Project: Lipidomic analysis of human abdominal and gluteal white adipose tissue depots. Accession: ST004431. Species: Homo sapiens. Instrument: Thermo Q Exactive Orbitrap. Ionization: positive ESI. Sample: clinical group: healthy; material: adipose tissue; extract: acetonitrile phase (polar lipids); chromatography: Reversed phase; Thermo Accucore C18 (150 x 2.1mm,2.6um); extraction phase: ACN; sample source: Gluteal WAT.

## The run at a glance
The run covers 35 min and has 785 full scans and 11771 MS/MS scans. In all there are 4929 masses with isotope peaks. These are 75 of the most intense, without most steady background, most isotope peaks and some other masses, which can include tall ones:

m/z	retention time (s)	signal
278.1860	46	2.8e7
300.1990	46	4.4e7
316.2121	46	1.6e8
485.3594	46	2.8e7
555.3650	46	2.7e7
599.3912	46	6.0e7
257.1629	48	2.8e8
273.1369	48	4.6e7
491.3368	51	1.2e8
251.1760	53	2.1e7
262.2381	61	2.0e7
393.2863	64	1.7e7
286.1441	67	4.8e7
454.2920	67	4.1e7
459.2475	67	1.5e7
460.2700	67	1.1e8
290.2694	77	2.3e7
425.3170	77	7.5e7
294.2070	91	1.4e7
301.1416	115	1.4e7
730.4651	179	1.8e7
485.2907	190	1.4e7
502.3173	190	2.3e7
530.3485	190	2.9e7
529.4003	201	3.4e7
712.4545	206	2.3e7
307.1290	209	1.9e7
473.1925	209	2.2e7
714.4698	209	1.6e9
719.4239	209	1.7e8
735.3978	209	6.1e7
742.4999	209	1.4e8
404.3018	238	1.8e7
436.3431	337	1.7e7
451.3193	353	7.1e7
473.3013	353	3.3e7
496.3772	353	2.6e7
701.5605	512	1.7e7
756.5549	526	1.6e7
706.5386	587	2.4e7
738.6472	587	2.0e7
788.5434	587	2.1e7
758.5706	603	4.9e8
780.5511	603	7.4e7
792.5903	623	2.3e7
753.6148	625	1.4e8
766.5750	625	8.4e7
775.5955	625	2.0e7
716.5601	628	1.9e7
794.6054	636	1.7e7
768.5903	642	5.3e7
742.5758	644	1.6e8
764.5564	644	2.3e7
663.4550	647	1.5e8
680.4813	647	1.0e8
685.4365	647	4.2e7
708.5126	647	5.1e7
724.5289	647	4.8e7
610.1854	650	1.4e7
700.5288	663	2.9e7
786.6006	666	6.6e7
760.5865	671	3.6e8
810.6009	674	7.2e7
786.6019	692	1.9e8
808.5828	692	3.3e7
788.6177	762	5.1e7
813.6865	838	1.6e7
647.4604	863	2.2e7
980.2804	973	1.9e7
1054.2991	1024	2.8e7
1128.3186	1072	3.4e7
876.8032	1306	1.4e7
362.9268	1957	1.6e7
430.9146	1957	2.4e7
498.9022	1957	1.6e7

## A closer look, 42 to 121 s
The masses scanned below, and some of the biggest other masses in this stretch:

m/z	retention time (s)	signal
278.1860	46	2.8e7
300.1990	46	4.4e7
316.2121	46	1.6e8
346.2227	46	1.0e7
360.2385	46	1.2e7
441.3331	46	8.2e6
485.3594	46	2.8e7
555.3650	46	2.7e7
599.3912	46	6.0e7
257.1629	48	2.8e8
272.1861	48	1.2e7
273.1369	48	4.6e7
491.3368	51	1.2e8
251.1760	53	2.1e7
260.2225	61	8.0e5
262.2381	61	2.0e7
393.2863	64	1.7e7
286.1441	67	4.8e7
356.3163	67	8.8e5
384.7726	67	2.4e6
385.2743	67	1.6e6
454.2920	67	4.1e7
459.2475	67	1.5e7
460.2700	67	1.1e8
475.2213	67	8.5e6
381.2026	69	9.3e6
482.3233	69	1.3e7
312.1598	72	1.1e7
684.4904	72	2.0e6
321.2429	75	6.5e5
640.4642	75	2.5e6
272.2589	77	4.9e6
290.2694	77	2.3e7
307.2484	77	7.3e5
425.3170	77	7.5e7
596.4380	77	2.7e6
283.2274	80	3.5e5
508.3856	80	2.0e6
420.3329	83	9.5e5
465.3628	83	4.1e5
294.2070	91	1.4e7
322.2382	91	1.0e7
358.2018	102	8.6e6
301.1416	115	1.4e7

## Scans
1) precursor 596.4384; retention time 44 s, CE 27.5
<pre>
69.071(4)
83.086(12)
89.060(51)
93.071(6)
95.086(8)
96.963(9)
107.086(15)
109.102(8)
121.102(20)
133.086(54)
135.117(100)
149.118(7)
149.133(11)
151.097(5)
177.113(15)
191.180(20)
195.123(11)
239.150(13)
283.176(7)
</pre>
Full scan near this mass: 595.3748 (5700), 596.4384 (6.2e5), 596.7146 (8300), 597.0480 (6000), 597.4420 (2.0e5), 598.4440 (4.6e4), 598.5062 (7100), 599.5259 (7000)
Ion formula probably C30H62NO10+. Estimated probability 0.52.

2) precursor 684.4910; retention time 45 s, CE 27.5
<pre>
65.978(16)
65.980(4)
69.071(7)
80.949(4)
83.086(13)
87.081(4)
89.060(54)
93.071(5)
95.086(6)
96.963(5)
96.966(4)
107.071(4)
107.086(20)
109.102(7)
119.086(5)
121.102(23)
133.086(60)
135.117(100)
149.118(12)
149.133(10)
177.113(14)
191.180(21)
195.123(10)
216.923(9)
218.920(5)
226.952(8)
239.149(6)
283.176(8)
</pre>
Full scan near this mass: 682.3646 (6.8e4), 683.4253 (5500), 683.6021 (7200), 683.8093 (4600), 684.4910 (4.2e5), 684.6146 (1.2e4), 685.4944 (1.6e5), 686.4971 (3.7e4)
Ion formula probably C34H70NO12+. Estimated probability 0.70.
Ranked candidates for C34H66O12 [M+NH4]+: 0.35 CC(C)CC(C)(C#CC(C)(CC(C)C)OCCOCCOCCOCCOCCO)OCCOCCOCCOCCOCCO | 0.65 something else

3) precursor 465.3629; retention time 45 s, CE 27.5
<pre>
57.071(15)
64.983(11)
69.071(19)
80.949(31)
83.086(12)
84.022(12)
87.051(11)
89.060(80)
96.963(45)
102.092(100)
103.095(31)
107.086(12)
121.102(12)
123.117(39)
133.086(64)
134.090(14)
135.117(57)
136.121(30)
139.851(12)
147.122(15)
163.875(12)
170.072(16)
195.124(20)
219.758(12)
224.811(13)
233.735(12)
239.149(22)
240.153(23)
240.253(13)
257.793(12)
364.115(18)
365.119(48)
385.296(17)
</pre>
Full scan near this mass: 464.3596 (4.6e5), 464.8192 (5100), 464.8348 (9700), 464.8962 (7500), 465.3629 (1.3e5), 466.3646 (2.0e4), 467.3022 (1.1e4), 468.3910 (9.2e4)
Low-mass fragments fit 135.117 C10H15+, 133.086 C6H13O3+, 123.117 C9H15+, 102.092 C5H12NO+, 89.060 C4H9O2+. Possible markers: 133.086 (polyethylene glycol unit), 89.060 (polyethylene glycol unit). No formula scored well. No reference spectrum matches.

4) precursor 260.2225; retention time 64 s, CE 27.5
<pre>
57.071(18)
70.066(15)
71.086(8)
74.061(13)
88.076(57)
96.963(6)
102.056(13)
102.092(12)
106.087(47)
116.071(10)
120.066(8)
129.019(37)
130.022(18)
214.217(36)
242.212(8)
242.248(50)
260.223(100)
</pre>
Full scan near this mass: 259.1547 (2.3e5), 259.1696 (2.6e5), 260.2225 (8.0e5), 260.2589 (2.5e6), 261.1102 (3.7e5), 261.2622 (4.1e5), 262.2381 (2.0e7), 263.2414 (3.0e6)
The ion is C14H30NO3+. Estimated probability 0.95.
Ranked candidates for C14H29NO3 [M+H]+: 0.22 N,N-bis(2-hydroxyethyl)decanamide, CCCCCCCCCC(=O)N(CCO)CCO | 0.78 something else

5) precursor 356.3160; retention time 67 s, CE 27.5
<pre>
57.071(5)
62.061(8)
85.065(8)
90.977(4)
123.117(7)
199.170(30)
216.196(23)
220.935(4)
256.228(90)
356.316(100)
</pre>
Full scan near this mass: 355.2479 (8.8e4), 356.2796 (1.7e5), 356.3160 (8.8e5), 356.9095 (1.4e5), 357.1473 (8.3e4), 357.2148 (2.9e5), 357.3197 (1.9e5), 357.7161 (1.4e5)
C21H42NO3+; most likely C21H41NO3 as [M+H]+. No structure assigned. Estimated probability 0.93.
Ranked candidates for C21H41NO3 [M+H]+: 0.14 CCCCCCCCCC(=O)OCCN1C(C)(C)CC(O)CC1(C)C (in silico) | 0.05 CC1CC(OCC(O)CN2C(C)(C)CC(O)CC2(C)C)CC(C)(C)C1 | 0.81 something else

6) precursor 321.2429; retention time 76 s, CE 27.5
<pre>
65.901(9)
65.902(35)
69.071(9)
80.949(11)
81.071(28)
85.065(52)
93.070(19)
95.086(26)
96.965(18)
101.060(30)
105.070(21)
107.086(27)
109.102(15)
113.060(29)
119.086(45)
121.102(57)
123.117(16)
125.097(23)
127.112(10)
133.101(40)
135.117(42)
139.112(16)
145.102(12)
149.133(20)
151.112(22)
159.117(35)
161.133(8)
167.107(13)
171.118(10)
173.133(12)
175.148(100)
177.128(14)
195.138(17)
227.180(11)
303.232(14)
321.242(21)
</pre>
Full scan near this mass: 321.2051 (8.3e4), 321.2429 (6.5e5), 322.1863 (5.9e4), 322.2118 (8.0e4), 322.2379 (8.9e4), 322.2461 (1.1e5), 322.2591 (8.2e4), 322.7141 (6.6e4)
C20H33O3+; most likely C20H32O3 as [M+H]+. No structure assigned. Estimated probability 0.74.

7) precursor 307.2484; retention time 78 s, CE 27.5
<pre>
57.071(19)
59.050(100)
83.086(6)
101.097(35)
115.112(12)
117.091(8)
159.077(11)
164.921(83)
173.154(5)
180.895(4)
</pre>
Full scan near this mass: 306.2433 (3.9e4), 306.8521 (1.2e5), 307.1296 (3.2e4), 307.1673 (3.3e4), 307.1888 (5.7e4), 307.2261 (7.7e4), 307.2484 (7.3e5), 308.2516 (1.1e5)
C16H35O5+; most likely C16H34O5 as [M+H]+. No structure assigned. Estimated probability 0.98. Likely class: Organooxygen compounds.
Ranked candidates for C16H34O5 [M+H]+: 0.16 CCCCOCC(C)OCC(C)OCC(C)OCC(C)O | 0.15 3-[3-[3-(3-butoxypropoxy)propoxy]propoxy]propan-1-ol, CCCCOCCCOCCCOCCCOCCCO | 0.04 2-[2-[2-(2-butoxypropoxy)propoxy]propoxy]propan-1-ol, CCCCOC(C)COC(C)COC(C)COC(C)CO | 0.65 something else

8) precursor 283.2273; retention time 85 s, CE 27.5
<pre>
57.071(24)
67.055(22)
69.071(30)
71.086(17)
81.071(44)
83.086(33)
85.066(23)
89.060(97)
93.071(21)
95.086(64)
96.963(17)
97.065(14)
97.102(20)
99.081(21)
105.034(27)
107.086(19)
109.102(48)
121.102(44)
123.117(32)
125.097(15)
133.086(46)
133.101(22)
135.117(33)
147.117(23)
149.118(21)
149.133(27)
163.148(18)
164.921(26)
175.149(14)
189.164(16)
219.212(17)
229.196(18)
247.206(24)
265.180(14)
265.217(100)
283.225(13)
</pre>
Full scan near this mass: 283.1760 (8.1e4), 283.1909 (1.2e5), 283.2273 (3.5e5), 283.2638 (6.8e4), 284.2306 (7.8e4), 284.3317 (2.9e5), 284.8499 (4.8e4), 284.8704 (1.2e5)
The ion is C17H31O3+. Estimated probability 0.97.

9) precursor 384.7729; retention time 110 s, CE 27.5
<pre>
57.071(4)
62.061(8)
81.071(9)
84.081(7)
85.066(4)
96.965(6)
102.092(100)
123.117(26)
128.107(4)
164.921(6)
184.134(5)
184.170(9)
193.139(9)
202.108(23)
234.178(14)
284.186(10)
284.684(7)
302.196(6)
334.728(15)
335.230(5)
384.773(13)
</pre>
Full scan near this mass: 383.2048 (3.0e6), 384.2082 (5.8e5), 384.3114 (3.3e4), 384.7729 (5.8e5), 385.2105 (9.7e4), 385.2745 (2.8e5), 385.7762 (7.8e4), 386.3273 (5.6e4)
Low-mass fragments fit 123.117 C9H15+, 102.092 C5H12NO+, 84.081 C5H10N+, 81.071 C6H9+. No formula scored well. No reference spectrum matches.

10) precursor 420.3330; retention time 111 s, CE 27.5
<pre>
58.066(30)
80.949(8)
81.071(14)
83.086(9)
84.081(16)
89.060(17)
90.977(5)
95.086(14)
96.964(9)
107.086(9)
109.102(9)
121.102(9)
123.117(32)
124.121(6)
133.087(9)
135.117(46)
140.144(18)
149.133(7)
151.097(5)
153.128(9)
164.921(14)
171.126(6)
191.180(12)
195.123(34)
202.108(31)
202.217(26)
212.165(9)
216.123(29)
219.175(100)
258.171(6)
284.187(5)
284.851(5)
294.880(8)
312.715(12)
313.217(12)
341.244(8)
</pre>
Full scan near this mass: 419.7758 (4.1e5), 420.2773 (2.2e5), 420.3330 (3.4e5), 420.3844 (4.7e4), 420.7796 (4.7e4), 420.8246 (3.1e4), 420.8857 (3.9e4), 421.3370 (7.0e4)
The ion is C22H46NO6+. This scan alone may not settle the call. Estimated probability 0.95. The spectrum may be mixed.

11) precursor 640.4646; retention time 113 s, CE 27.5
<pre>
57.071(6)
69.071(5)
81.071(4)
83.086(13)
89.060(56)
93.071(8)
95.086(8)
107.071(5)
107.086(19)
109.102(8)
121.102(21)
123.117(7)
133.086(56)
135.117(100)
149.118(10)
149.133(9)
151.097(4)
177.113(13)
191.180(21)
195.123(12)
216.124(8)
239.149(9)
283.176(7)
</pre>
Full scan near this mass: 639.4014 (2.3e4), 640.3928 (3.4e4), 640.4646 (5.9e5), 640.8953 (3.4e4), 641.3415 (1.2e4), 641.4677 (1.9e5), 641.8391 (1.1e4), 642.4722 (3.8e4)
Ion formula probably C32H66NO11+. This spectrum alone may not be enough to confirm it. Estimated probability 0.79.

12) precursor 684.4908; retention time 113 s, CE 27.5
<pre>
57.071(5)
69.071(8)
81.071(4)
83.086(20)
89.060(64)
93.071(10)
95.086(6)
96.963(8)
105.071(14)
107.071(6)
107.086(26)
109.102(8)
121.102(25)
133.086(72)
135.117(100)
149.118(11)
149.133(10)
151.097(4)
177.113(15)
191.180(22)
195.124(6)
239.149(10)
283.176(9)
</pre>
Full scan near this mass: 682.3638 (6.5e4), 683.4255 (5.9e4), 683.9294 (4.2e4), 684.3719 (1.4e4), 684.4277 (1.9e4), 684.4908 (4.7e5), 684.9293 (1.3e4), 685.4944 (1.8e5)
C34H70NO12+; most likely C34H66O12 as [M+NH4]+. No structure assigned. Estimated probability 0.70.
Ranked candidates for C34H66O12 [M+NH4]+: 0.35 CC(C)CC(C)(C#CC(C)(CC(C)C)OCCOCCOCCOCCOCCO)OCCOCCOCCOCCOCCO | 0.65 something else

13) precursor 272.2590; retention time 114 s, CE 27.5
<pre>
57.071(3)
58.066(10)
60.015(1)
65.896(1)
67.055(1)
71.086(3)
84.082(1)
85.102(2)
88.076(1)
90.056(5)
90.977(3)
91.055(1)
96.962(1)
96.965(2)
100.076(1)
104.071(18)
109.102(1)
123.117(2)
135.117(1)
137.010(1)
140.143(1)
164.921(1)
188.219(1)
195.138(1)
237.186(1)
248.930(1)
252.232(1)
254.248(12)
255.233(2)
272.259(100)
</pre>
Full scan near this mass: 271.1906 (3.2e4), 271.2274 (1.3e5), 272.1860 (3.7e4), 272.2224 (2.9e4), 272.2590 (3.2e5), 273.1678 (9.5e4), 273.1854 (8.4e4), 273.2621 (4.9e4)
Mass differences fit H2O to 254.248. [M+H]+ of C16H33NO2; probably 2-(Dodecyldimethylammonio)acetate, CCCCCCCCCCCC[N+](C)(C)CC(=O)[O-] or a near isomer. Estimated probability 0.70.

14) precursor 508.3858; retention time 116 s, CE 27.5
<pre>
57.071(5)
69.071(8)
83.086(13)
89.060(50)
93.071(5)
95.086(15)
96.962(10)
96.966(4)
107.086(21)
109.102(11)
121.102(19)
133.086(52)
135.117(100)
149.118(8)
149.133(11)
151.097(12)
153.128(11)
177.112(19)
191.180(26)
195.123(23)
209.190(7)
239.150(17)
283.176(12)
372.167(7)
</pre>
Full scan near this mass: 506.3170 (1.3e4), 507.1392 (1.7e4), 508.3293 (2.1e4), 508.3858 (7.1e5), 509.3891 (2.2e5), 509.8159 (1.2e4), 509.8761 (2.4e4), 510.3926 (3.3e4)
C26H54NO8+; most likely C26H50O8 as [M+NH4]+. No structure assigned. Estimated probability 0.77.

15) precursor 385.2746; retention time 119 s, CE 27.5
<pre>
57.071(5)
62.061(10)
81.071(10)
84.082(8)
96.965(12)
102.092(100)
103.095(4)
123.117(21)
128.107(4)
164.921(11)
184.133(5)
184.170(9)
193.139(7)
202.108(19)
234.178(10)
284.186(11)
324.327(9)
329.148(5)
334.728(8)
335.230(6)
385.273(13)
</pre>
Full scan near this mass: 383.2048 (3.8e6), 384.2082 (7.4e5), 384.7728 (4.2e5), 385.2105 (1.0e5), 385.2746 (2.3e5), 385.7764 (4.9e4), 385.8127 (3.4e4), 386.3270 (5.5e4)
Ion formula probably C25H37O3+. This spectrum alone may not be enough to confirm it. Some main peaks are unassigned, so the spectrum may be mixed.

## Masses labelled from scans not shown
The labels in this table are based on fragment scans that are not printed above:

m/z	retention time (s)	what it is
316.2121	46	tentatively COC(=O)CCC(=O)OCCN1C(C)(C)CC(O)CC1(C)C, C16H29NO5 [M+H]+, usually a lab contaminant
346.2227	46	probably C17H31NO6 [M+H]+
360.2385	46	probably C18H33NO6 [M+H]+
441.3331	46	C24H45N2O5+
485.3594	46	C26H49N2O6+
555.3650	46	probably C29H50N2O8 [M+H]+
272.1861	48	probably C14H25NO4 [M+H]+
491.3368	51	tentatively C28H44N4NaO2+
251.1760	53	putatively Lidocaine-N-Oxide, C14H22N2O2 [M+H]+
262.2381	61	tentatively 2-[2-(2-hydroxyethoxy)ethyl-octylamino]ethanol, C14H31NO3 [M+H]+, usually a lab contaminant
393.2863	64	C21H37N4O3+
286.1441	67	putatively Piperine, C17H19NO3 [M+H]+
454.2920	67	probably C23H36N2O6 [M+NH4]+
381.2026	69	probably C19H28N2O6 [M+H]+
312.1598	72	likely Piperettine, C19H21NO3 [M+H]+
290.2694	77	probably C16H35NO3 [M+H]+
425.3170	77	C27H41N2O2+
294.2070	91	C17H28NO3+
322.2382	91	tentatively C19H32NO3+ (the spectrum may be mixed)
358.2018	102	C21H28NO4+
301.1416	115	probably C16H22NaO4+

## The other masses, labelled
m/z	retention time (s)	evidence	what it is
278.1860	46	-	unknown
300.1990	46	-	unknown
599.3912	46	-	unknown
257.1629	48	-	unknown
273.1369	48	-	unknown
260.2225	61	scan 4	C14H30NO3+
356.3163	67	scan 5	probably C21H41NO3 [M+H]+
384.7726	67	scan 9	unknown
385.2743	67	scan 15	tentatively C25H37O3+ (the spectrum may be mixed)
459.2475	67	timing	probably [M+Na]+ of the molecule that gives 454.2920 (C23H36N2O6)
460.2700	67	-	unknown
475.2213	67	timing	probably [M+K]+ of the molecule that gives 454.2920 (C23H36N2O6)
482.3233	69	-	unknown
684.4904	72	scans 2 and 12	probably C34H66O12 [M+NH4]+, in a PEG-type series, so probably a contaminant
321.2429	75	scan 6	probably C20H32O3 [M+H]+
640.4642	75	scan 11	tentatively C32H66NO11+, in a PEG-type series, so probably a contaminant
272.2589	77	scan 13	likely 2-(Dodecyldimethylammonio)acetate or an isomer, C16H33NO2 [M+H]+, usually a lab contaminant
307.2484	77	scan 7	probably C16H34O5 [M+H]+
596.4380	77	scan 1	tentatively C30H62NO10+, in a PEG-type series, so probably a contaminant
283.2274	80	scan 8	C17H31O3+
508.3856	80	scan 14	probably C26H50O8 [M+NH4]+, in a PEG-type series, so probably a contaminant
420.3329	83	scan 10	probably C22H46NO6+ (the spectrum may be mixed), in a PEG-type series, so probably a contaminant
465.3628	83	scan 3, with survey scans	probably an isotope peak of 464.3592

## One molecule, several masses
- At 67 s, 3 masses probably come from one molecule, C23H36N2O6: 454.2920 [M+NH4]+, 459.2475 [M+Na]+ and 475.2213 [M+K]+.